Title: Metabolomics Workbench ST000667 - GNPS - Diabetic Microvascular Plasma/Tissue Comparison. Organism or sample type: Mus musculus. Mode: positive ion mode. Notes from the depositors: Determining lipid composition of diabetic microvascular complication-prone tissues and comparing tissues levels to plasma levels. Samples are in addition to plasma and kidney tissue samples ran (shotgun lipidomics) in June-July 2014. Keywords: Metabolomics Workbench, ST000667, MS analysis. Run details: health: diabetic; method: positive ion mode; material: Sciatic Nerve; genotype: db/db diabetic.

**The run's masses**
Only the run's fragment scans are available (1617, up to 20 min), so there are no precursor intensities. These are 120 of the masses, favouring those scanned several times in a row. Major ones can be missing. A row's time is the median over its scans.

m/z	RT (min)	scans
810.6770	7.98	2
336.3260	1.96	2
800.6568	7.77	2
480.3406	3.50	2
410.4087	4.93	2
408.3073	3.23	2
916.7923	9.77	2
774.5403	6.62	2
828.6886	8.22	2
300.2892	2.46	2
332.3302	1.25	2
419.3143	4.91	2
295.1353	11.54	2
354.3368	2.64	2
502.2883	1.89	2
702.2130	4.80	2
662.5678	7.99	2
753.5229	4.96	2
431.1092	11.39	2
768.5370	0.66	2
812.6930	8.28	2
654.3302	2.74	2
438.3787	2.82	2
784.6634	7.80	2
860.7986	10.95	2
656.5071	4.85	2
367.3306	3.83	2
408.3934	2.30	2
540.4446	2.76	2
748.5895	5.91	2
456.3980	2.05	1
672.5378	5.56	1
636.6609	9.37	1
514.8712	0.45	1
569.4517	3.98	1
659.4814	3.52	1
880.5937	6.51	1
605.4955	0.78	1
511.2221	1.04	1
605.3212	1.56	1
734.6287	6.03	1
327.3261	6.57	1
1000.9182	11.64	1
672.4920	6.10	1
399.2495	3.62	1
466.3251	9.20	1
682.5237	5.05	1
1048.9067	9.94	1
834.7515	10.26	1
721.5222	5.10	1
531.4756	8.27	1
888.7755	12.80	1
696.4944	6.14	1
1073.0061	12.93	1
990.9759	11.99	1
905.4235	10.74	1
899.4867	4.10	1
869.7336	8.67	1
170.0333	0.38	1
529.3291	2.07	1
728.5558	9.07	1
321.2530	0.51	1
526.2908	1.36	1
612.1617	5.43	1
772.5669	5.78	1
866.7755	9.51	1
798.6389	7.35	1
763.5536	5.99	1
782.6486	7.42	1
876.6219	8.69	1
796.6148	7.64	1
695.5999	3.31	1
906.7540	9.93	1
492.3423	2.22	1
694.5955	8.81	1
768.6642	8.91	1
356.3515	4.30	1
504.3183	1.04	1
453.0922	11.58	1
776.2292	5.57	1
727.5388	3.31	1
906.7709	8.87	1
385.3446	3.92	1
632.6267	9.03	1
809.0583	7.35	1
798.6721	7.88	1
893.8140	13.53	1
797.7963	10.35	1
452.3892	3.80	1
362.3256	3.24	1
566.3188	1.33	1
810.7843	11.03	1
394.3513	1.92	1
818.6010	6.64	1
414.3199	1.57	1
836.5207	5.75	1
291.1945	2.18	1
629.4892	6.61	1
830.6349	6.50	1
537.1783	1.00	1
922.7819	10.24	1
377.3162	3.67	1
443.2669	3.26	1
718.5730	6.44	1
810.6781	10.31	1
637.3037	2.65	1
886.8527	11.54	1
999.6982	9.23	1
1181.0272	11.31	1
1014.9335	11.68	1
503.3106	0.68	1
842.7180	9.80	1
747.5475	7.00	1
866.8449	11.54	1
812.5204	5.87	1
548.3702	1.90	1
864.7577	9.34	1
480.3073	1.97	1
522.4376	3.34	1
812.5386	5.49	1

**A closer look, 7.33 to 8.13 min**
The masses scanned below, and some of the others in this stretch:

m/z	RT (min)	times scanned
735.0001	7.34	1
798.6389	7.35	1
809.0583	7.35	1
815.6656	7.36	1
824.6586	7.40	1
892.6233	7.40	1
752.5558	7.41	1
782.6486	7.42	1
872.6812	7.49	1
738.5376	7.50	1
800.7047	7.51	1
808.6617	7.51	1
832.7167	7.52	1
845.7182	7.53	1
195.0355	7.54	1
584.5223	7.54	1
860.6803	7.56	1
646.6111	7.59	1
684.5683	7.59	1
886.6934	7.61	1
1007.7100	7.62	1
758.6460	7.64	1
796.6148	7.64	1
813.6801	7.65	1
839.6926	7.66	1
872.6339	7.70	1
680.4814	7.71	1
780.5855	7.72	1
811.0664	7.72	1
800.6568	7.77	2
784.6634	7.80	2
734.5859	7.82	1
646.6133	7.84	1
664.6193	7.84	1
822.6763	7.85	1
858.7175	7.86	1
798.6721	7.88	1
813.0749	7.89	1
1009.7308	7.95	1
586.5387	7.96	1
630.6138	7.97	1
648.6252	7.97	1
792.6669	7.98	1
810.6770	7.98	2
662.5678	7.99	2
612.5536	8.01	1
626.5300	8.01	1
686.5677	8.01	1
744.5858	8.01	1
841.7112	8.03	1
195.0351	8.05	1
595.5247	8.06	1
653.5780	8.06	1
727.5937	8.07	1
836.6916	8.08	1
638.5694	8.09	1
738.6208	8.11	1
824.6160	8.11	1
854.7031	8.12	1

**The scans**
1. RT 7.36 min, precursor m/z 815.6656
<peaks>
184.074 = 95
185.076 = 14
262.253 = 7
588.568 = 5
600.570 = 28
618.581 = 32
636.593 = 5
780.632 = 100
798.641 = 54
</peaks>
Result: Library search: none. No confident formula. Neutral losses: NH3 to 798.641, H2O + NH3 to 780.632.

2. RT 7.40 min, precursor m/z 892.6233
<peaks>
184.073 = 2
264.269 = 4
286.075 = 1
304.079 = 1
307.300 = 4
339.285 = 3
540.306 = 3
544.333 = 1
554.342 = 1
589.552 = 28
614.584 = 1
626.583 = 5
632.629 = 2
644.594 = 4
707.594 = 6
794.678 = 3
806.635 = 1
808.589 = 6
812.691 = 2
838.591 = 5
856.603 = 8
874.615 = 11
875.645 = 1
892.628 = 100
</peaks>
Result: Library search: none. No confident formula. Neutral losses: H2O to 874.615, 2 H2O to 856.603.

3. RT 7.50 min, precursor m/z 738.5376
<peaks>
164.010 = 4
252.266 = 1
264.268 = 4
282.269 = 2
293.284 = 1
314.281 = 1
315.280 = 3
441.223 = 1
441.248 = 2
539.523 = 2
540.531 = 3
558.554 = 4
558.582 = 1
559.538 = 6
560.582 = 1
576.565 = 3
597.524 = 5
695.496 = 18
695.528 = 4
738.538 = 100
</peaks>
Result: Best ion formula, uncertain: C40H78NNaO7P+.
Fragment ions:
314.281: C20H37NNa+
539.523: C38H67O+
560.582: C38H74NO+
597.524: C38H70NaO3+
695.496: C38H73NaO7P+
738.538: C40H78NNaO7P+ (precursor)

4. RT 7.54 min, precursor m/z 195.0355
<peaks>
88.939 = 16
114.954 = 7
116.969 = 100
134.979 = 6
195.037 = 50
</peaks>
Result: Reads as inorganic or metal-containing ion. Confidence 0.80.

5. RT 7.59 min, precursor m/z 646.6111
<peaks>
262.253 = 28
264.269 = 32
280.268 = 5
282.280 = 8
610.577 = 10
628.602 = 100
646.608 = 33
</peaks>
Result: Cer 42:3;O2, C42H79NO3, [M+H]+; ceramide by its class-specific fragments. Only the total of carbons and double bonds is known.
Fragment ions:
262.253: C18H32N+
264.269: C18H34N+
282.280: C18H36NO+
628.602: C42H78NO2+
646.608: C42H80NO3+ (precursor)

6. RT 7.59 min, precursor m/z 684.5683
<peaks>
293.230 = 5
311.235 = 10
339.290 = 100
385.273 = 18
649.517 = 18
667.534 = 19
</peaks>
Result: Comes out with scan 5, and together they fit one molecule, C42H79NO3, as [M+H]+ there and [M+K]+ here. Tentatively the lipid Cer 42:3;O2 (C42H79NO3, [M+K]+). This ion alone may not settle the call. Confidence 0.65.
Fragment ions:
339.290: C21H39O3+

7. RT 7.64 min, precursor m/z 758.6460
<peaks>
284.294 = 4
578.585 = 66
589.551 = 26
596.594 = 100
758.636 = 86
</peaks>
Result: Probably HexCer 38:0;O2, C44H87NO8, as [M+H]+. Confidence 0.83.
Fragment ions:
284.294: C18H38NO+
578.585: C38H76NO2+
596.594: C38H78NO3+

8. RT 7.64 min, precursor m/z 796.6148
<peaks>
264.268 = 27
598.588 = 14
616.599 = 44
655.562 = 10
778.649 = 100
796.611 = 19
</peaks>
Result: Best ion formula, uncertain: C44H88NNaO7P+. This ion alone may not settle the call.

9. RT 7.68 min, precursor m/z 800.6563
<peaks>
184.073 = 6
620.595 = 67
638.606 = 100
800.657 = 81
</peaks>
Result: Probably HexCer 40:1;O3, C46H89NO9, as [M+H]+. Confidence 0.88.
Fragment ions:
620.595: C40H78NO3+
638.606: C40H80NO4+
800.657: C46H90NO9+ (precursor)

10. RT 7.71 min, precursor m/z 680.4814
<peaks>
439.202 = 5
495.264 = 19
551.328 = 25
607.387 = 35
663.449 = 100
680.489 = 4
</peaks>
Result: [M+NH4]+ of C42H63O4P; probably Tris(2,4-di-tert-butylphenyl)phosphate, CC(C)(C)c1ccc(OP(=O)(Oc2ccc(C(C)(C)C)cc2C(C)(C)C)Oc2ccc(C(C)(C)C)cc2C(C)(C)C)c(C(C)(C)C)c1 or a near isomer. Confidence 0.75.
Fragment ions:
439.202: C26H32O4P+
495.264: C30H40O4P+
551.328: C34H48O4P+
607.387: C38H56O4P+
663.449: C42H64O4P+
680.489: C42H67NO4P+ (precursor)
Structure candidates for C42H63O4P [M+NH4]+, most likely first:
Tris(2,4-di-tert-butylphenyl)phosphate, CC(C)(C)c1ccc(OP(=O)(Oc2ccc(C(C)(C)C)cc2C(C)(C)C)Oc2ccc(C(C)(C)C)cc2C(C)(C)C)c(C(C)(C)C)c1 36%
not listed 64%

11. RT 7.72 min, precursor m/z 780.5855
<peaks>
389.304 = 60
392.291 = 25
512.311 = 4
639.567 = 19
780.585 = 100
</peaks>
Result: Tentatively the lipid PE O-40:5 (C45H82NO7P, [M+H]+). Confidence 0.52.
Fragment ions:
389.304: C25H41O3+
392.291: C20H43NO4P+
512.311: C27H47NO6P+
780.585: C45H83NO7P+ (precursor)

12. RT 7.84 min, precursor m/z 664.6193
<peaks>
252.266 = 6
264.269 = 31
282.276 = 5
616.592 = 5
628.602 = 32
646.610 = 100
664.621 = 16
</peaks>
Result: Tentatively the lipid Cer 42:2;O3 (C42H81NO4, [M+H]+). Confidence 0.63.
Fragment ions:
264.269: C18H34N+
628.602: C42H78NO2+
646.610: C42H80NO3+
664.621: C42H82NO4+ (precursor)

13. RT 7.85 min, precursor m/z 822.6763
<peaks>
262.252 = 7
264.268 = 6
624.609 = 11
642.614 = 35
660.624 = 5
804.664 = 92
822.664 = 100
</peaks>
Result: Composition C49H92NO8+; not identified further.

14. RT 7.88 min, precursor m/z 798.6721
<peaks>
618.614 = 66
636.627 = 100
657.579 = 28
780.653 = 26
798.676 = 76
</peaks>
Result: Probably HexCer 41:1;O2, C47H91NO8, as [M+H]+. Confidence 0.73.
Fragment ions:
618.614: C41H80NO2+
636.627: C41H82NO3+
798.676: C47H92NO8+ (precursor)

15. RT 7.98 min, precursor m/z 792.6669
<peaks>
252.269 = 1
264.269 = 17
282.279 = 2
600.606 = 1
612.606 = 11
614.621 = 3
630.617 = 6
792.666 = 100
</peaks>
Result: Tentatively the lipid HexCer 42:2;O2 (C48H91NO8, [M+H-H2O]+). Confidence 0.60.
Fragment ions:
252.269: C17H34N+
264.269: C18H34N+
282.279: C18H36NO+
600.606: C41H78NO+
614.621: C42H80NO+
630.617: C42H80NO2+
792.666: C48H90NO7+ (precursor)

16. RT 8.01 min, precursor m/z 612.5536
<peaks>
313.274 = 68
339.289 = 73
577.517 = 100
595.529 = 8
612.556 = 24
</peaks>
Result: diacylglycerol; DG 16:0_18:1; C37H70O5; [M+NH4]+. Double-bond positions are not determined.
Fragment ions:
313.274: C19H37O3+
339.289: C21H39O3+
577.517: C37H69O4+
595.529: C37H71O5+
612.556: C37H74NO5+ (precursor)

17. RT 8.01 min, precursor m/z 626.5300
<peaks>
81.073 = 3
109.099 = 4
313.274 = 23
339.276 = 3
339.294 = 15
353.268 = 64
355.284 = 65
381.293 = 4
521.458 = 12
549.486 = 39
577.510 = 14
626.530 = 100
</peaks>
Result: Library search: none. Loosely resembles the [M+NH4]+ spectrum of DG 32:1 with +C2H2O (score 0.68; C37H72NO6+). Candidate ion formulas, none certain: C37H72NO6+ 0.60. If C37H72NO6+: fragment formulas: 549.486 C35H65O4+, 521.458 C33H61O4+, 355.284 C21H39O4+, 353.268 C21H37O4+, 313.274 C19H37O3+.

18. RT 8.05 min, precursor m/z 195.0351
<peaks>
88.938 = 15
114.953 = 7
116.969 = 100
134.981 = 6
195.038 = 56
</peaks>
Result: Reads as inorganic or metal-containing ion. Confidence 0.80.

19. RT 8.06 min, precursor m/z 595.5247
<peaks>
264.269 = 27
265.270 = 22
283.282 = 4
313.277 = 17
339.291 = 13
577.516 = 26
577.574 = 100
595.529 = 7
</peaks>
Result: Elutes with scan 16, and the two masses fit one molecule, C37H70O5, as [M+NH4]+ there and [M+H]+ here. The ion is then C37H71O5+.

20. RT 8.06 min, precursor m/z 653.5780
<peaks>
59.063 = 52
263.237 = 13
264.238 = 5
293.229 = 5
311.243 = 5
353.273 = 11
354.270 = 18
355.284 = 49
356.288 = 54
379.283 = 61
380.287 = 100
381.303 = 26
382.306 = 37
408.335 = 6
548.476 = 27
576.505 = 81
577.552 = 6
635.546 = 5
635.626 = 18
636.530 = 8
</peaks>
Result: Composition C39H77N2O5+; not identified further. This ion alone may not settle the call.

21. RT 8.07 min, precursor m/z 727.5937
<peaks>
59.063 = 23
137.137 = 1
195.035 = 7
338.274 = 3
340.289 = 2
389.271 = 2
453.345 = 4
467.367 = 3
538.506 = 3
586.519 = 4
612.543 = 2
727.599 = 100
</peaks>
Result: Best ion formula, uncertain: C45H79N2O5+. This ion alone may not settle the call.

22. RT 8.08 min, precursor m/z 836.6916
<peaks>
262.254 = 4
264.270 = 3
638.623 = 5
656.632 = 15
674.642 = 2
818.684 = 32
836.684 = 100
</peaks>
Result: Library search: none. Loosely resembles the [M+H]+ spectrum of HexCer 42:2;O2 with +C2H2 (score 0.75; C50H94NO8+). No confident formula. Neutral losses: H2O to 818.684, C6H12O6 to 656.632.

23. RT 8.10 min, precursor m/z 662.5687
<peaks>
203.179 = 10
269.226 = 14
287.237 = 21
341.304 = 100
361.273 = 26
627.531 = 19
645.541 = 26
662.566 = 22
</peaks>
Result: DG 18:0_20:4, C41H72O5, [M+NH4]+; diacylglycerol by its class-specific fragments.
Fragment ions:
203.179: C15H23+
269.226: C20H29+
287.237: C20H31O+
341.304: C21H41O3+
361.273: C23H37O3+
627.531: C41H71O4+
645.541: C41H73O5+
662.566: C41H76NO5+ (precursor)

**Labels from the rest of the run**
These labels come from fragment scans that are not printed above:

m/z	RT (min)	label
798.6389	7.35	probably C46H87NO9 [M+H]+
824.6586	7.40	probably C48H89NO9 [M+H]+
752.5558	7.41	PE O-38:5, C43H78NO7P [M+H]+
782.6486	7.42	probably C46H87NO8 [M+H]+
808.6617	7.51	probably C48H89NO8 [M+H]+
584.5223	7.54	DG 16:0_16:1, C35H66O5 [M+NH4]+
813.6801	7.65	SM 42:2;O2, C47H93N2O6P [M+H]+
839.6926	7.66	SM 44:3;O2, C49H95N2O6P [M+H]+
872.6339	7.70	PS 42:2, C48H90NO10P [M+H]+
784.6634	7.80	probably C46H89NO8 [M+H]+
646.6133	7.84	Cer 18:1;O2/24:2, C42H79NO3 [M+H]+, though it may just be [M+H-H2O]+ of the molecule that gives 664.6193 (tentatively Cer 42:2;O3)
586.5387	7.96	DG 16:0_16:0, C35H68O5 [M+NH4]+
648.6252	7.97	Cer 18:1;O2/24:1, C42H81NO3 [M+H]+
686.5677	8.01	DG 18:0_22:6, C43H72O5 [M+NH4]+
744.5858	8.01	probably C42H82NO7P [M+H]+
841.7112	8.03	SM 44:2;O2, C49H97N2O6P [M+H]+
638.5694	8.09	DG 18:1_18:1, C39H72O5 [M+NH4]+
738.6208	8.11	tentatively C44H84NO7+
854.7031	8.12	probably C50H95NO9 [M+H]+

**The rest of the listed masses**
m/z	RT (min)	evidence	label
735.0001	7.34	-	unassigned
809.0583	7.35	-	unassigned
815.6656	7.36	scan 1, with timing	probably [M+NH4]+ of the molecule that gives 798.6389 (C46H87NO9)
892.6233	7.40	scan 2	unassigned
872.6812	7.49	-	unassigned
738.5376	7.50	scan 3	tentatively C40H78NNaO7P+
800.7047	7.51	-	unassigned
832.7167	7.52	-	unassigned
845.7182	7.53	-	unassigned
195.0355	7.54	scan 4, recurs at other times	probably an inorganic or metal-containing ion (perhaps background, or a peak's tail)
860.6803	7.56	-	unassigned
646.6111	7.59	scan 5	Cer 42:3;O2, C42H79NO3 [M+H]+
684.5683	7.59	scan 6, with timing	probably [M+K]+ of the molecule that gives 646.6111 (Cer 42:3;O2)
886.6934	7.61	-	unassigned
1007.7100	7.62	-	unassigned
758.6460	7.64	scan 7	likely HexCer 38:0;O2, C44H87NO8 [M+H]+
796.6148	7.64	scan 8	tentatively C44H88NNaO7P+
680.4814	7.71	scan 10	likely Tris(2,4-di-tert-butylphenyl)phosphate or an isomer, C42H63O4P [M+NH4]+, usually a lab contaminant
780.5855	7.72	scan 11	tentatively PE O-40:5, C45H82NO7P [M+H]+
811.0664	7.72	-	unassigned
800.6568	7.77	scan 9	likely HexCer 40:1;O3, C46H89NO9 [M+H]+
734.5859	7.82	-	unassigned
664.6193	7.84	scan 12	tentatively Cer 42:2;O3, C42H81NO4 [M+H]+
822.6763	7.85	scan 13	probably C49H92NO8+
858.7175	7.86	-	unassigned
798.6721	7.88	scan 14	likely HexCer 41:1;O2, C47H91NO8 [M+H]+
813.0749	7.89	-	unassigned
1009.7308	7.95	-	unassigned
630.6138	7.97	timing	probably [M+H-H2O]+ of the molecule that gives 648.6252 (Cer 18:1;O2/24:1)
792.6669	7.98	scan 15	tentatively HexCer 42:2;O2, C48H91NO8 [M+H-H2O]+
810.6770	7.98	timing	probably [M+H]+ of the molecule that gives 792.6669 (tentatively HexCer 42:2;O2)
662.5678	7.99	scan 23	DG 18:0_20:4, C41H72O5 [M+NH4]+
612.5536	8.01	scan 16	DG 16:0_18:1, C37H70O5 [M+NH4]+
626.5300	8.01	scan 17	unassigned
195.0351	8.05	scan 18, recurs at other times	probably an inorganic or metal-containing ion (perhaps background, or a peak's tail)
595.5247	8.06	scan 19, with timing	probably [M+H]+ of the molecule that gives 612.5536 (DG 16:0_18:1)
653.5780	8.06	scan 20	probably C39H77N2O5+
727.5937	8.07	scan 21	tentatively C45H79N2O5+
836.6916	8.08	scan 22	unassigned
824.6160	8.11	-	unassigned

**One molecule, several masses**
- At 7.35 min, 2 masses probably come from one molecule, C46H87NO9: 798.6389 [M+H]+ and 815.6656 [M+NH4]+.
- At 7.59 min, 2 masses probably come from one molecule, Cer 42:3;O2 (C42H79NO3): 646.6111 [M+H]+ and 684.5683 [M+K]+.
- At 7.97 min, 2 masses probably come from one molecule, Cer 18:1;O2/24:1 (C42H81NO3): 648.6252 [M+H]+ and 630.6138 [M+H-H2O]+.
- At 7.98 min, 2 masses probably come from one molecule, tentatively HexCer 42:2;O2 (C48H91NO8): 792.6669 [M+H-H2O]+ and 810.6770 [M+H]+.
- At 8.01 min, 2 masses probably come from one molecule, DG 16:0_18:1 (C37H70O5): 612.5536 [M+NH4]+ and 595.5247 [M+H]+.